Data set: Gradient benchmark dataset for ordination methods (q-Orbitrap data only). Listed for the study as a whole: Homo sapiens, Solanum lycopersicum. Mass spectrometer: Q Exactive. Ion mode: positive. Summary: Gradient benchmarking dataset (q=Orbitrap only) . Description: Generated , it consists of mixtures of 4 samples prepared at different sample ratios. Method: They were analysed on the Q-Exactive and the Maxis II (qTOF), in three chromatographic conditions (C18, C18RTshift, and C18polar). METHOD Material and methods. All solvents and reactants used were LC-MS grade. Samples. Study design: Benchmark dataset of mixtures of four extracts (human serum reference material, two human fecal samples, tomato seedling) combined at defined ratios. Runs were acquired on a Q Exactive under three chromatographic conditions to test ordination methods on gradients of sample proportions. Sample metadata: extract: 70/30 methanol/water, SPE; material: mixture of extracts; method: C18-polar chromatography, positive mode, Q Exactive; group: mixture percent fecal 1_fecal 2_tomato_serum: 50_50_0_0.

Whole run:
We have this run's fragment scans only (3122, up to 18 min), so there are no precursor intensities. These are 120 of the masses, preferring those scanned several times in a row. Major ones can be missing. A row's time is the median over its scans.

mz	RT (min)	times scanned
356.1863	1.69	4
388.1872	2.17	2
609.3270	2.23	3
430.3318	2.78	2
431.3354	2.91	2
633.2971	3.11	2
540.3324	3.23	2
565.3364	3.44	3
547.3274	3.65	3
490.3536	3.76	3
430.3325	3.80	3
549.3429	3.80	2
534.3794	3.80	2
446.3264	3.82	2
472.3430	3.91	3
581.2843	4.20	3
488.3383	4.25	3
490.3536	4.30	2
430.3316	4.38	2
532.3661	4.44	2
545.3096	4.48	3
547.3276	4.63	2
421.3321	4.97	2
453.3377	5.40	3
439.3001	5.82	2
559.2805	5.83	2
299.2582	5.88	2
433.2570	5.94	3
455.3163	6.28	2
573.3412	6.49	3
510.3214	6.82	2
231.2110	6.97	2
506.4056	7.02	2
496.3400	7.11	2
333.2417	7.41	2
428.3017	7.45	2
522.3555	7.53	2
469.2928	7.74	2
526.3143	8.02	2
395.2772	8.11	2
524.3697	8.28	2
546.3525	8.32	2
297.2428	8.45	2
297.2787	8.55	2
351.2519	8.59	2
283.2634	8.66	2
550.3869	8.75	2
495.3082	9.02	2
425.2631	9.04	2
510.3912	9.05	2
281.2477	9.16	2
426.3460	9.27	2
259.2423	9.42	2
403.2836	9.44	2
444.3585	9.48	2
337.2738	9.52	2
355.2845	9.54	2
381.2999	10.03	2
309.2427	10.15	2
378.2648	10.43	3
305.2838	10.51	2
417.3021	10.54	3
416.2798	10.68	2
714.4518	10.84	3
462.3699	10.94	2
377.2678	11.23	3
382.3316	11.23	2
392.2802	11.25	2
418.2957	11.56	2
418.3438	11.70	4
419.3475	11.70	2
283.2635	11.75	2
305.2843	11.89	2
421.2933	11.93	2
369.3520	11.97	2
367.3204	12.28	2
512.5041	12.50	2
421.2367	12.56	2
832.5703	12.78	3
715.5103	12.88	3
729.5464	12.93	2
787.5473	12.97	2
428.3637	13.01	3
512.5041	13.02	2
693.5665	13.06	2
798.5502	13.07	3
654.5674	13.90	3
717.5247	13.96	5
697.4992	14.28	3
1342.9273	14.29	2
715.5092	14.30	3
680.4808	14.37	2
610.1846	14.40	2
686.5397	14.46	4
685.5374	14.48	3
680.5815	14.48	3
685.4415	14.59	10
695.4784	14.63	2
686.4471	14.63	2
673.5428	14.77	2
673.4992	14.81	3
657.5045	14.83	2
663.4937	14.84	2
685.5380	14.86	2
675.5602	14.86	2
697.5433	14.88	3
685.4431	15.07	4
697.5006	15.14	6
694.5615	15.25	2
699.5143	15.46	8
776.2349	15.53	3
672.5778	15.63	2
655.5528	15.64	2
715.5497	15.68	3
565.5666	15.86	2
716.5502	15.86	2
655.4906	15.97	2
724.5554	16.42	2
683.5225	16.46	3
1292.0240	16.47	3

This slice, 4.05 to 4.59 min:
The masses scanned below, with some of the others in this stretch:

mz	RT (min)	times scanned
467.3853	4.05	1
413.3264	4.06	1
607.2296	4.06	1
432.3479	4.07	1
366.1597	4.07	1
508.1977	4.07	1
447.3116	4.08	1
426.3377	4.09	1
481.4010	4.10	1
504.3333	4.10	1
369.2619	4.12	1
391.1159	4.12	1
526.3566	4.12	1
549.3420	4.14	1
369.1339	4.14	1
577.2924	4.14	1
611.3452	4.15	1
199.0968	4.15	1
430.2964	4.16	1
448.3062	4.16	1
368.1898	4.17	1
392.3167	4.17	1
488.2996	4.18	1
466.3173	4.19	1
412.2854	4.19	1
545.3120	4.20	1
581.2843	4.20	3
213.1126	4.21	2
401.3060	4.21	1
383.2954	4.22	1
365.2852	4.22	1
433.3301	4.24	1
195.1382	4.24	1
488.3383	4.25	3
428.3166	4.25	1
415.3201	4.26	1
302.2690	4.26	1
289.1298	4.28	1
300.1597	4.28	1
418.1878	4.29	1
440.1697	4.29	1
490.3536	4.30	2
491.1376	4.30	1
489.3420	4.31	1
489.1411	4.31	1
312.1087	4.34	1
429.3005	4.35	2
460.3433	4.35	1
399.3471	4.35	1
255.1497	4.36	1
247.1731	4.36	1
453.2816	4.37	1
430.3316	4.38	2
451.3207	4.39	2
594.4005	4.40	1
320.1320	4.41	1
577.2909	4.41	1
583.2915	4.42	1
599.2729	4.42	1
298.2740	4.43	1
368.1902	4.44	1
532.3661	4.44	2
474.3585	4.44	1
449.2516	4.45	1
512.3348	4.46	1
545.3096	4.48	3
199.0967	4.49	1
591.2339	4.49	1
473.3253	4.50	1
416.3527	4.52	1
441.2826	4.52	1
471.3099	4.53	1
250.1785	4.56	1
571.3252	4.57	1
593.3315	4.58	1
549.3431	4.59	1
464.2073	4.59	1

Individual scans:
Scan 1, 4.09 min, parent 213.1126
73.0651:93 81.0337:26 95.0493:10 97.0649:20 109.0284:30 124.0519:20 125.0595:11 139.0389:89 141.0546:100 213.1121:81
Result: Likely formula C11H16O4 ([M+H]+, ion C11H17O4+). Confidence 0.83.
Annotated peaks:
m/z 73.0651 C4H9O+
m/z 81.0337 C5H5O+
m/z 95.0493 C6H7O+
m/z 97.0649 C6H9O+
m/z 109.0284 C6H5O2+
m/z 124.0519 C7H8O2+•
m/z 125.0595 C7H9O2+ (C4H8O2 lost)
m/z 139.0389 C7H7O3+ (C4H10O lost)
m/z 141.0546 C7H9O3+ (C4H8O lost)
m/z 213.1121 precursor

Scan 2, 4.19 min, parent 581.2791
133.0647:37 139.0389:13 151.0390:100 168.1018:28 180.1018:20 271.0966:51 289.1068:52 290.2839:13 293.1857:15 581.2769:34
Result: Low-mass fragments fit 139.0389 C7H7O3+. No formula scored well. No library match.

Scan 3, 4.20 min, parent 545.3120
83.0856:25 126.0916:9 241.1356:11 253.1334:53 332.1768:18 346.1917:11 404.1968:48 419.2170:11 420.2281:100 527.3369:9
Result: Low-mass fragments fit 126.0916 C7H12NO+, 83.0856 C6H11+. No formula scored well. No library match.

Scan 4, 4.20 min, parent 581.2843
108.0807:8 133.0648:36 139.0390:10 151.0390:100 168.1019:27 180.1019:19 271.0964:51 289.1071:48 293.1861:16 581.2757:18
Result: Low-mass fragments fit 139.0390 C7H7O3+, 108.0807 C7H10N+. No formula scored well. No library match.

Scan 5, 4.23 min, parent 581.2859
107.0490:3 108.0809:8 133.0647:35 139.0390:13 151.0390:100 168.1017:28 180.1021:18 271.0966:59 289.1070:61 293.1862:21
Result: Low-mass fragments fit 139.0390 C7H7O3+, 108.0809 C7H10N+. Tentative formulas, best first: C32H41N2O8+, score 0.33. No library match.

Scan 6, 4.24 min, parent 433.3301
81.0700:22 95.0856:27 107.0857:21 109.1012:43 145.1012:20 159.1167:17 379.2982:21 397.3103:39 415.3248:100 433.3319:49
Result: Composition C27H45O4+; not identified further. Confidence 1.00. Likely class: Steroids and steroid derivatives.
Annotated peaks:
m/z 81.0700 C6H9+
m/z 95.0856 C7H11+
m/z 107.0857 C8H11+
m/z 109.1012 C8H13+
m/z 145.1012 C11H13+
m/z 159.1167 C12H15+
m/z 397.3103 C27H41O2+ (2 H2O lost)
m/z 433.3319 precursor

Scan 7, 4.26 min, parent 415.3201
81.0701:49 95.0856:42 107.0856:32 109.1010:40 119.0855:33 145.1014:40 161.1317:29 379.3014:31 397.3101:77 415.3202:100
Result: Mass differences fit H2O to 397.3101. Low-mass fragments fit 145.1014 C11H13+, 119.0855 C9H11+, 109.1010 C8H13+, 107.0856 C8H11+, 95.0856 C7H11+, 81.0701 C6H9+. No formula scored well. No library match.

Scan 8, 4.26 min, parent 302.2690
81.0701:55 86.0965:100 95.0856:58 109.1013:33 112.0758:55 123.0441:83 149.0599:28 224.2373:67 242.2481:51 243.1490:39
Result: Tentative composition C17H36NO3+. Confidence 0.80.
Annotated peaks:
m/z 81.0701 C6H9+
m/z 86.0965 C5H12N+
m/z 95.0856 C7H11+
m/z 109.1013 C8H13+
m/z 112.0758 C6H10NO+
m/z 224.2373 C15H30N+ (C2H6O3 lost)
m/z 242.2481 C15H32NO+ (C2H4O2 lost)

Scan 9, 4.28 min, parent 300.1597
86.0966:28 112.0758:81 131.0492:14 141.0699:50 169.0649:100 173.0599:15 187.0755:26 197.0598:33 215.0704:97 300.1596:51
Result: Tentatively O=C(C=CC=CC=Cc1ccc(O)c(O)c1)N1CCCCC1 (C18H21NO3, [M+H]+). Confidence 0.55.
Annotated peaks:
m/z 86.0966 C5H12N+
m/z 112.0758 C6H10NO+
m/z 131.0492 C9H7O+
m/z 141.0699 C11H9+
m/z 169.0649 C12H9O+
m/z 173.0599 C11H9O2+
m/z 187.0755 C12H11O2+
m/z 197.0598 C13H9O2+
m/z 215.0704 C13H11O3+ (C5H11N lost)
m/z 300.1596 precursor
Chance of each structure for C18H21NO3 [M+H]+:
O=C(C=CC=CC=Cc1ccc(O)c(O)c1)N1CCCCC1 (0.55)
something else (0.45)

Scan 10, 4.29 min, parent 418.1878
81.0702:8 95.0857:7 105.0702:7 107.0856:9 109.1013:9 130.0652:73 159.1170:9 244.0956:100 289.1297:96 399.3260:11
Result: Low-mass fragments fit 159.1170 C12H15+, 130.0652 C9H8N+, 109.1013 C8H13+, 107.0856 C8H11+, 105.0702 C8H9+, 95.0857 C7H11+, 81.0702 C6H9+. No formula scored well. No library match.

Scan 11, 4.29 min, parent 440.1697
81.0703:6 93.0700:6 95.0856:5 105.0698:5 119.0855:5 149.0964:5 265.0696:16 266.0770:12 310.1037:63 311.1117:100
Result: Low-mass fragments fit 149.0964 C10H13O+, 105.0698 C8H9+, 95.0856 C7H11+, 93.0700 C7H9+, 81.0703 C6H9+. No formula scored well. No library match.

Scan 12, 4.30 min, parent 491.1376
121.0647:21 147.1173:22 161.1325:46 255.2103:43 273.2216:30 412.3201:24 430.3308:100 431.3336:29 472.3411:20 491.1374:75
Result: Low-mass fragments fit 161.1325 C12H17+, 147.1173 C11H15+, 121.0647 C8H9O+. No formula scored well. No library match.

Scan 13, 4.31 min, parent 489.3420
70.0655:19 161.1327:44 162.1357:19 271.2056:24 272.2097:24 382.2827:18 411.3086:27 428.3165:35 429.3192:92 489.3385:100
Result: Low-mass fragments fit 161.1327 C12H17+, 70.0655 C4H8N+. No formula scored well. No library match.

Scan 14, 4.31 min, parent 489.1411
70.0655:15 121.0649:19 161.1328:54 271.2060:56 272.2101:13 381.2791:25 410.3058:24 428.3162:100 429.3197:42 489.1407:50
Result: Composition C22H27ClN2NaO7+; not identified further. This ion alone may not settle the call.

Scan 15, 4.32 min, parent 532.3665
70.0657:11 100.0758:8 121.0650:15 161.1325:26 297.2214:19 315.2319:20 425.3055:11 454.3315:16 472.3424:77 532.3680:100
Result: Low-mass fragments fit 161.1325 C12H17+, 121.0650 C8H9O+, 100.0758 C5H10NO+. No formula scored well. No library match.

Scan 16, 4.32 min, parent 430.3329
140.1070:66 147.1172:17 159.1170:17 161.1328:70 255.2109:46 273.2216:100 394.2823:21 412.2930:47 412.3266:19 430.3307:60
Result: Likely formula C27H43NO3 ([M+H]+, ion C27H44NO3+). Confidence 0.90. Likely class: Steroids and steroid derivatives.
Annotated peaks:
m/z 140.1070 C8H14NO+
m/z 147.1172 C11H15+
m/z 159.1170 C12H15+
m/z 161.1328 C12H17+
m/z 255.2109 C19H27+
m/z 273.2216 C19H29O+
m/z 430.3307 precursor
Chance of each structure for C27H43NO3 [M+H]+:
CC1CNC2(OC3CC4C5CCC6CC(O)CCC6(C)C5CCC4(C)C3C2C)C(=O)C1 (in silico) (0.10)
CC1CNC2C(C)C3CCC4C5CCC6CC(O)CCC6(C)C5CC4(C)C3OC23OC13 (0.03)
something else (0.87)

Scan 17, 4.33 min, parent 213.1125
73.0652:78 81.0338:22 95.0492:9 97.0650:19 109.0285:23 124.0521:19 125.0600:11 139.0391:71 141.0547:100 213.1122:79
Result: Likely formula C11H16O4 ([M+H]+, ion C11H17O4+). Confidence 0.83.
Annotated peaks:
m/z 73.0652 C4H9O+
m/z 81.0338 C5H5O+
m/z 95.0492 C6H7O+
m/z 97.0650 C6H9O+
m/z 109.0285 C6H5O2+
m/z 124.0521 C7H8O2+•
m/z 125.0600 C7H9O2+ (C4H8O2 lost)
m/z 139.0391 C7H7O3+ (C4H10O lost)
m/z 141.0547 C7H9O3+ (C4H8O lost)
m/z 213.1122 precursor

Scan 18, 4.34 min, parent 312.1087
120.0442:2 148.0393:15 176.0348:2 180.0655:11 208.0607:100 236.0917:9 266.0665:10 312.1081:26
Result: Tentative composition C14H18NO7+. Confidence 0.80.
Annotated peaks:
m/z 148.0393 C8H6NO2+
m/z 180.0655 C9H10NO3+
m/z 208.0607 C10H10NO4+
m/z 236.0917 C12H14NO4+ (C2H4O3 lost)
m/z 266.0665 C12H12NO6+ (C2H6O lost)
m/z 312.1081 precursor

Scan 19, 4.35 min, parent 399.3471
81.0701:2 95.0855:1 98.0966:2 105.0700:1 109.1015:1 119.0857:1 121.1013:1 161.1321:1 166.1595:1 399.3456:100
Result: Tentative composition C24H47O4+. The call may need more than this one scan. Confidence 0.71.
Annotated peaks:
m/z 81.0701 C6H9+
m/z 95.0855 C7H11+
m/z 105.0700 C8H9+
m/z 109.1015 C8H13+
m/z 119.0857 C9H11+
m/z 161.1321 C12H17+
m/z 399.3456 precursor
Chance of each structure for C24H46O4 [M+H]+:
Dilauroyl peroxide, CCCCCCCCCCCC(=O)OOC(=O)CCCCCCCCCCC (0.08)
6-octadecoxy-6-oxohexanoic acid, CCCCCCCCCCCCCCCCCCOC(=O)CCCCC(=O)O (0.06)
6-(16-methylheptadecoxy)-6-oxohexanoic acid, CC(C)CCCCCCCCCCCCCCCOC(=O)CCCCC(=O)O (0.05)
something else (0.81)

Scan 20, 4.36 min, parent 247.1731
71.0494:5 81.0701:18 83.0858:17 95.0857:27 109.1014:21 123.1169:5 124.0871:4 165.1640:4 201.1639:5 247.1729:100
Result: Tentative formulas, best first: C13H27O2S+, score 0.86. The first would be C13H26O2S as [M+H]+. If C13H27O2S+: fragments: 165.1640 C12H21+, 123.1169 C9H15+, 109.1014 C8H13+, 95.0857 C7H11+, 83.0858 C6H11+, 81.0701 C6H9+, 71.0494 C4H7O+. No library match.

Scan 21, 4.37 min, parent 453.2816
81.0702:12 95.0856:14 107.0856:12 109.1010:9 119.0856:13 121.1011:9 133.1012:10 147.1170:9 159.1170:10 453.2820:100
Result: Low-mass fragments fit 159.1170 C12H15+, 147.1170 C11H15+, 133.1012 C10H13+, 119.0856 C9H11+, 109.1010 C8H13+, 107.0856 C8H11+, 95.0856 C7H11+, 81.0702 C6H9+. Tentative formulas, best first: C20H41N2O9+, score 0.26. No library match.

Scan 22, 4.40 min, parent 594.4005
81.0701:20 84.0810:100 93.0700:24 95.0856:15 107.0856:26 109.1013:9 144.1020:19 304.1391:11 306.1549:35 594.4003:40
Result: Tentative formulas, best first: C33H56NO8+, score 0.87. If C33H56NO8+: peaks explained: 306.1549 C13H24NO7+, 304.1391 C13H22NO7+, 109.1013 C8H13+, 107.0856 C8H11+, 95.0856 C7H11+, 93.0700 C7H9+, 81.0701 C6H9+. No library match.

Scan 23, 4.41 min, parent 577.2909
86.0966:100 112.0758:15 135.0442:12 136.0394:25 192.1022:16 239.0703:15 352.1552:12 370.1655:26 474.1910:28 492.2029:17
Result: Likely formula C33H40N2O7 ([M+H]+, ion C33H41N2O7+). Confidence 0.76.
Annotated peaks:
m/z 86.0966 C5H12N+
m/z 112.0758 C6H10NO+
m/z 135.0442 C8H7O2+
m/z 136.0394 C7H6NO2+
m/z 192.1022 C11H14NO2+
m/z 239.0703 C15H11O3+
m/z 352.1552 C21H22NO4+
m/z 370.1655 C21H24NO5+
m/z 474.1910 C28H28NO6+
m/z 492.2029 C28H30NO7+ (C5H11N lost)

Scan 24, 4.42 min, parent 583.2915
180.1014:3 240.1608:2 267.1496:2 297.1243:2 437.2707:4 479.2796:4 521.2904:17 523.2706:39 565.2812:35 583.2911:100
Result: Likely formula C34H38N4O5 ([M+H]+, ion C34H39N4O5+). Confidence 0.84. Likely class: Tetrapyrroles and derivatives.
Annotated peaks:
m/z 180.1014 C10H14NO2+
m/z 267.1496 C17H19N2O+
m/z 297.1243 C17H17N2O3+
m/z 437.2707 C29H33N4+
m/z 521.2904 C33H37N4O2+ (CH2O3 lost)
m/z 523.2706 C32H35N4O3+ (C2H4O2 lost)
m/z 565.2812 C34H37N4O4+ (H2O lost)
m/z 583.2911 precursor

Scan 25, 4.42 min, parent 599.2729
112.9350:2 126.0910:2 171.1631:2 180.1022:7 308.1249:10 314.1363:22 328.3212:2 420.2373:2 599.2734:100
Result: Comes out with scan 23, and the two masses fit one molecule, C33H40N2O7, as [M+H]+ there and [M+Na]+ here. So this ion is probably C33H40N2NaO7+.
Annotated peaks:
m/z 126.0910 C7H12NO+
m/z 180.1022 C10H14NO2+
m/z 308.1249 C17H19NNaO3+
m/z 314.1363 C16H21NNaO4+
m/z 599.2734 precursor

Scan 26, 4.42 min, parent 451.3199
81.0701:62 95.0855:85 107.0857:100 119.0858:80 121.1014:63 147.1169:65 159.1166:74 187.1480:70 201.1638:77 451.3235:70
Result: Low-mass fragments fit 159.1166 C12H15+, 147.1169 C11H15+, 119.0858 C9H11+, 107.0857 C8H11+, 95.0855 C7H11+, 81.0701 C6H9+. No formula scored well. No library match.

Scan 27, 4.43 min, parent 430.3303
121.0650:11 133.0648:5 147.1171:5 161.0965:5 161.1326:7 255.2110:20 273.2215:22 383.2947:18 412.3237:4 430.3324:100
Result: Likely formula C27H43NO3 ([M+H]+, ion C27H44NO3+). Confidence 0.71.
Annotated peaks:
m/z 121.0650 C8H9O+
m/z 133.0648 C9H9O+
m/z 147.1171 C11H15+
m/z 161.0965 C11H13O+
m/z 161.1326 C12H17+
m/z 255.2110 C19H27+
m/z 273.2215 C19H29O+
m/z 383.2947 C26H39O2+ (CH5NO lost)
m/z 430.3324 precursor

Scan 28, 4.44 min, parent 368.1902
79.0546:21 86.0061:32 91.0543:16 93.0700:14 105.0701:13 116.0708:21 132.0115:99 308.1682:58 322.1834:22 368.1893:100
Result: Likely formula C19H29NO4S ([M+H]+, ion C19H30NO4S+). Confidence 0.90.
Annotated peaks:
m/z 79.0546 C6H7+
m/z 86.0061 C3H4NS+
m/z 91.0543 C7H7+
m/z 93.0700 C7H9+
m/z 105.0701 C8H9+
m/z 116.0708 C5H10NO2+
m/z 132.0115 C4H6NO2S+
m/z 308.1682 C17H26NO2S+ (C2H4O2 lost)
m/z 322.1834 C18H28NO2S+ (CH2O2 lost)
m/z 368.1893 precursor

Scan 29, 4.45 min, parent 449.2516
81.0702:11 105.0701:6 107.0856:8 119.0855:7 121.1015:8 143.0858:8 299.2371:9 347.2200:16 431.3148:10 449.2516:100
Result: Low-mass fragments fit 143.0858 C11H11+, 119.0855 C9H11+, 107.0856 C8H11+, 105.0701 C8H9+, 81.0702 C6H9+. No formula scored well. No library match.

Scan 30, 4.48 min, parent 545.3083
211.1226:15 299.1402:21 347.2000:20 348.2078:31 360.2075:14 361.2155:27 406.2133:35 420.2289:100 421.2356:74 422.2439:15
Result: No formula scored well. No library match.

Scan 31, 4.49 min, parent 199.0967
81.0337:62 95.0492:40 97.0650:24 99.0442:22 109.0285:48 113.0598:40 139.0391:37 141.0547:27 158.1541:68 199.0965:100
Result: Likely formula C10H14O4 ([M+H]+, ion C10H15O4+). Confidence 0.73.
Annotated peaks:
m/z 81.0337 C5H5O+
m/z 95.0492 C6H7O+
m/z 97.0650 C6H9O+
m/z 99.0442 C5H7O2+
m/z 109.0285 C6H5O2+ (C4H10O2 lost)
m/z 113.0598 C6H9O2+ (C4H6O2 lost)
m/z 139.0391 C7H7O3+ (C3H8O lost)
m/z 141.0547 C7H9O3+ (C3H6O lost)
m/z 199.0965 precursor
Chance of each structure for C10H14O4 [M+H]+:
2-[5-(methoxymethyl)furan-2-yl]-1,3-dioxane, COCc1ccc(C2OCCCO2)o1 (0.19)
something else (0.81)

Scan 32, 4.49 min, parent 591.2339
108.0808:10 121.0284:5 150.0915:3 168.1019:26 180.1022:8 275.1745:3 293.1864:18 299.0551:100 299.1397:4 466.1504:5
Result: Low-mass fragments fit 108.0808 C7H10N+. Tentative formulas, best first: C32H35N2O9+, score 0.24. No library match.

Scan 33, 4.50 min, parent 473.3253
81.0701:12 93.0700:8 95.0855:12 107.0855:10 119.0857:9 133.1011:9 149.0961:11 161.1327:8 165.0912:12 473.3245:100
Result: Low-mass fragments fit 165.0912 C10H13O2+, 161.1327 C12H17+, 149.0961 C10H13O+, 133.1011 C10H13+, 119.0857 C9H11+, 107.0855 C8H11+, 95.0855 C7H11+, 93.0700 C7H9+, 81.0701 C6H9+. No formula scored well. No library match.

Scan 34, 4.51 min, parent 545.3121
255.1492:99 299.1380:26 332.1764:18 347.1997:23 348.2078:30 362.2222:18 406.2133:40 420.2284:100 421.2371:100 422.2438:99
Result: Tentative composition C32H41N4O4+. Confidence 0.82. Likely class: Tetrapyrroles and derivatives.
Annotated peaks:
m/z 255.1492 C16H19N2O+
m/z 332.1764 C21H22N3O+
m/z 347.1997 C24H27O2+
m/z 348.2078 C22H26N3O+
m/z 362.2222 C23H28N3O+
m/z 406.2133 C24H28N3O3+
m/z 420.2284 C25H30N3O3+
m/z 421.2371 C27H33O4+
m/z 422.2438 C25H32N3O3+

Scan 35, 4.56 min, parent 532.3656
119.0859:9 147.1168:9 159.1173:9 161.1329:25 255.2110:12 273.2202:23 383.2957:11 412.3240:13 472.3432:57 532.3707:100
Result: Mass differences fit C2H4O2 to 472.3432. Low-mass fragments fit 161.1329 C12H17+, 159.1173 C12H15+, 147.1168 C11H15+, 119.0859 C9H11+. No formula scored well. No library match.

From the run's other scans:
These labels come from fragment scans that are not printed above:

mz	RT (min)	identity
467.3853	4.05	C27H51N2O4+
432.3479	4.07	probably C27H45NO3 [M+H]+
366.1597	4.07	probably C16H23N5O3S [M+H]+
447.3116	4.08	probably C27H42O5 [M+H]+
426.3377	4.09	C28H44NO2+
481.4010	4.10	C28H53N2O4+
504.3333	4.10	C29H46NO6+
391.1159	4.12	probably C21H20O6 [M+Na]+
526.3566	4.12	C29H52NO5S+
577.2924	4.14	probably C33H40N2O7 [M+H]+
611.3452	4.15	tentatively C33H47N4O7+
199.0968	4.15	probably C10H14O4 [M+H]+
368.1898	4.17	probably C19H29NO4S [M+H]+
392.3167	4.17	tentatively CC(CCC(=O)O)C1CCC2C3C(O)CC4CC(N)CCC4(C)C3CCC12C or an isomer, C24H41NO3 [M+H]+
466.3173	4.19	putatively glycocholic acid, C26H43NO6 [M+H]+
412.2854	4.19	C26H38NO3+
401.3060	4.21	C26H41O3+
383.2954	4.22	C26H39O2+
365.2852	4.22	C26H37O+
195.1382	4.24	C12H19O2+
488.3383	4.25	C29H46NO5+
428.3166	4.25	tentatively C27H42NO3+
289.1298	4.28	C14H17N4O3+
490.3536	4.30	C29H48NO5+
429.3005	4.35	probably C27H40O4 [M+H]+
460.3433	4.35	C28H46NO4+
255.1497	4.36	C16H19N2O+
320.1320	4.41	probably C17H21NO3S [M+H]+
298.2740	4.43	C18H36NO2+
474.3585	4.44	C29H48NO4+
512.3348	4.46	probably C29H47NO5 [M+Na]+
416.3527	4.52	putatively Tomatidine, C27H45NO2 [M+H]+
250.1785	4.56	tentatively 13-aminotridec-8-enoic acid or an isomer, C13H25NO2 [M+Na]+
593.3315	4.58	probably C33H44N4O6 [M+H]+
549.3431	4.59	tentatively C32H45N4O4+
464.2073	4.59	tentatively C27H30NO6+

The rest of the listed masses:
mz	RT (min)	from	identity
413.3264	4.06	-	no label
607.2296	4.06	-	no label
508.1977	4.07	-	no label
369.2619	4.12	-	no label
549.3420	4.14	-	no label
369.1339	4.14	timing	probably [M+H]+ of the molecule that gives 391.1159 (C21H20O6)
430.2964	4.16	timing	probably [M+H-2H2O]+ of the molecule that gives 466.3173 (putatively glycocholic acid)
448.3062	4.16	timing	probably [M+H-H2O]+ of the molecule that gives 466.3173 (putatively glycocholic acid)
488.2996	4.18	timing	probably [M+Na]+ of the molecule that gives 466.3173 (putatively glycocholic acid)
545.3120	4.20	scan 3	no label
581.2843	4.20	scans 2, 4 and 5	no label
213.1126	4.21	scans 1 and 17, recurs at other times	probably C11H16O4 [M+H]+ (perhaps background, or a peak's tail)
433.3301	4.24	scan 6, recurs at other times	C27H45O4+ (perhaps background, or a peak's tail)
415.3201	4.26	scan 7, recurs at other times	no label (perhaps background, or a peak's tail)
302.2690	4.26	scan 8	tentatively C17H36NO3+
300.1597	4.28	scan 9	tentatively O=C(C=CC=CC=Cc1ccc(O)c(O)c1)N1CCCCC1, C18H21NO3 [M+H]+
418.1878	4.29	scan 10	no label
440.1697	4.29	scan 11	no label
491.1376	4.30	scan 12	no label
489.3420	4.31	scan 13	no label
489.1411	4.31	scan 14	probably C22H27ClN2NaO7+
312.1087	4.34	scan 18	tentatively C14H18NO7+
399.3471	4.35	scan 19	tentatively C24H47O4+
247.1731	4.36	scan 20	no label
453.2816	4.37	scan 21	no label
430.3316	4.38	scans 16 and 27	probably C27H43NO3 [M+H]+
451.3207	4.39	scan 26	no label
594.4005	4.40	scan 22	no label
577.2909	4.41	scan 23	probably C33H40N2O7 [M+H]+
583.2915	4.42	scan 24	probably C34H38N4O5 [M+H]+
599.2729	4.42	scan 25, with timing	probably [M+Na]+ of the molecule that gives 577.2909 (C33H40N2O7)
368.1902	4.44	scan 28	probably C19H29NO4S [M+H]+
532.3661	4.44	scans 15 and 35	no label
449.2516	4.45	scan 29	no label
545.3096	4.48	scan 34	tentatively C32H41N4O4+
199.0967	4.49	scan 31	probably C10H14O4 [M+H]+
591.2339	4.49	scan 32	no label
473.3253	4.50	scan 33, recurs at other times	no label (perhaps background, or a peak's tail)
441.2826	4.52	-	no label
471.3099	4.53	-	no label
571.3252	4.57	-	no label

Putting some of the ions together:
- At 4.12 min, 2 masses probably come from one molecule, C21H20O6: 391.1159 [M+Na]+ and 369.1339 [M+H]+.
- At 4.19 min, 4 masses probably come from one molecule, putatively glycocholic acid (C26H43NO6): 466.3173 [M+H]+, 488.2996 [M+Na]+, 448.3062 [M+H-H2O]+ and 430.2964 [M+H-2H2O]+.
- At 4.41 min, 2 masses probably come from one molecule, C33H40N2O7: 577.2909 [M+H]+ and 599.2729 [M+Na]+.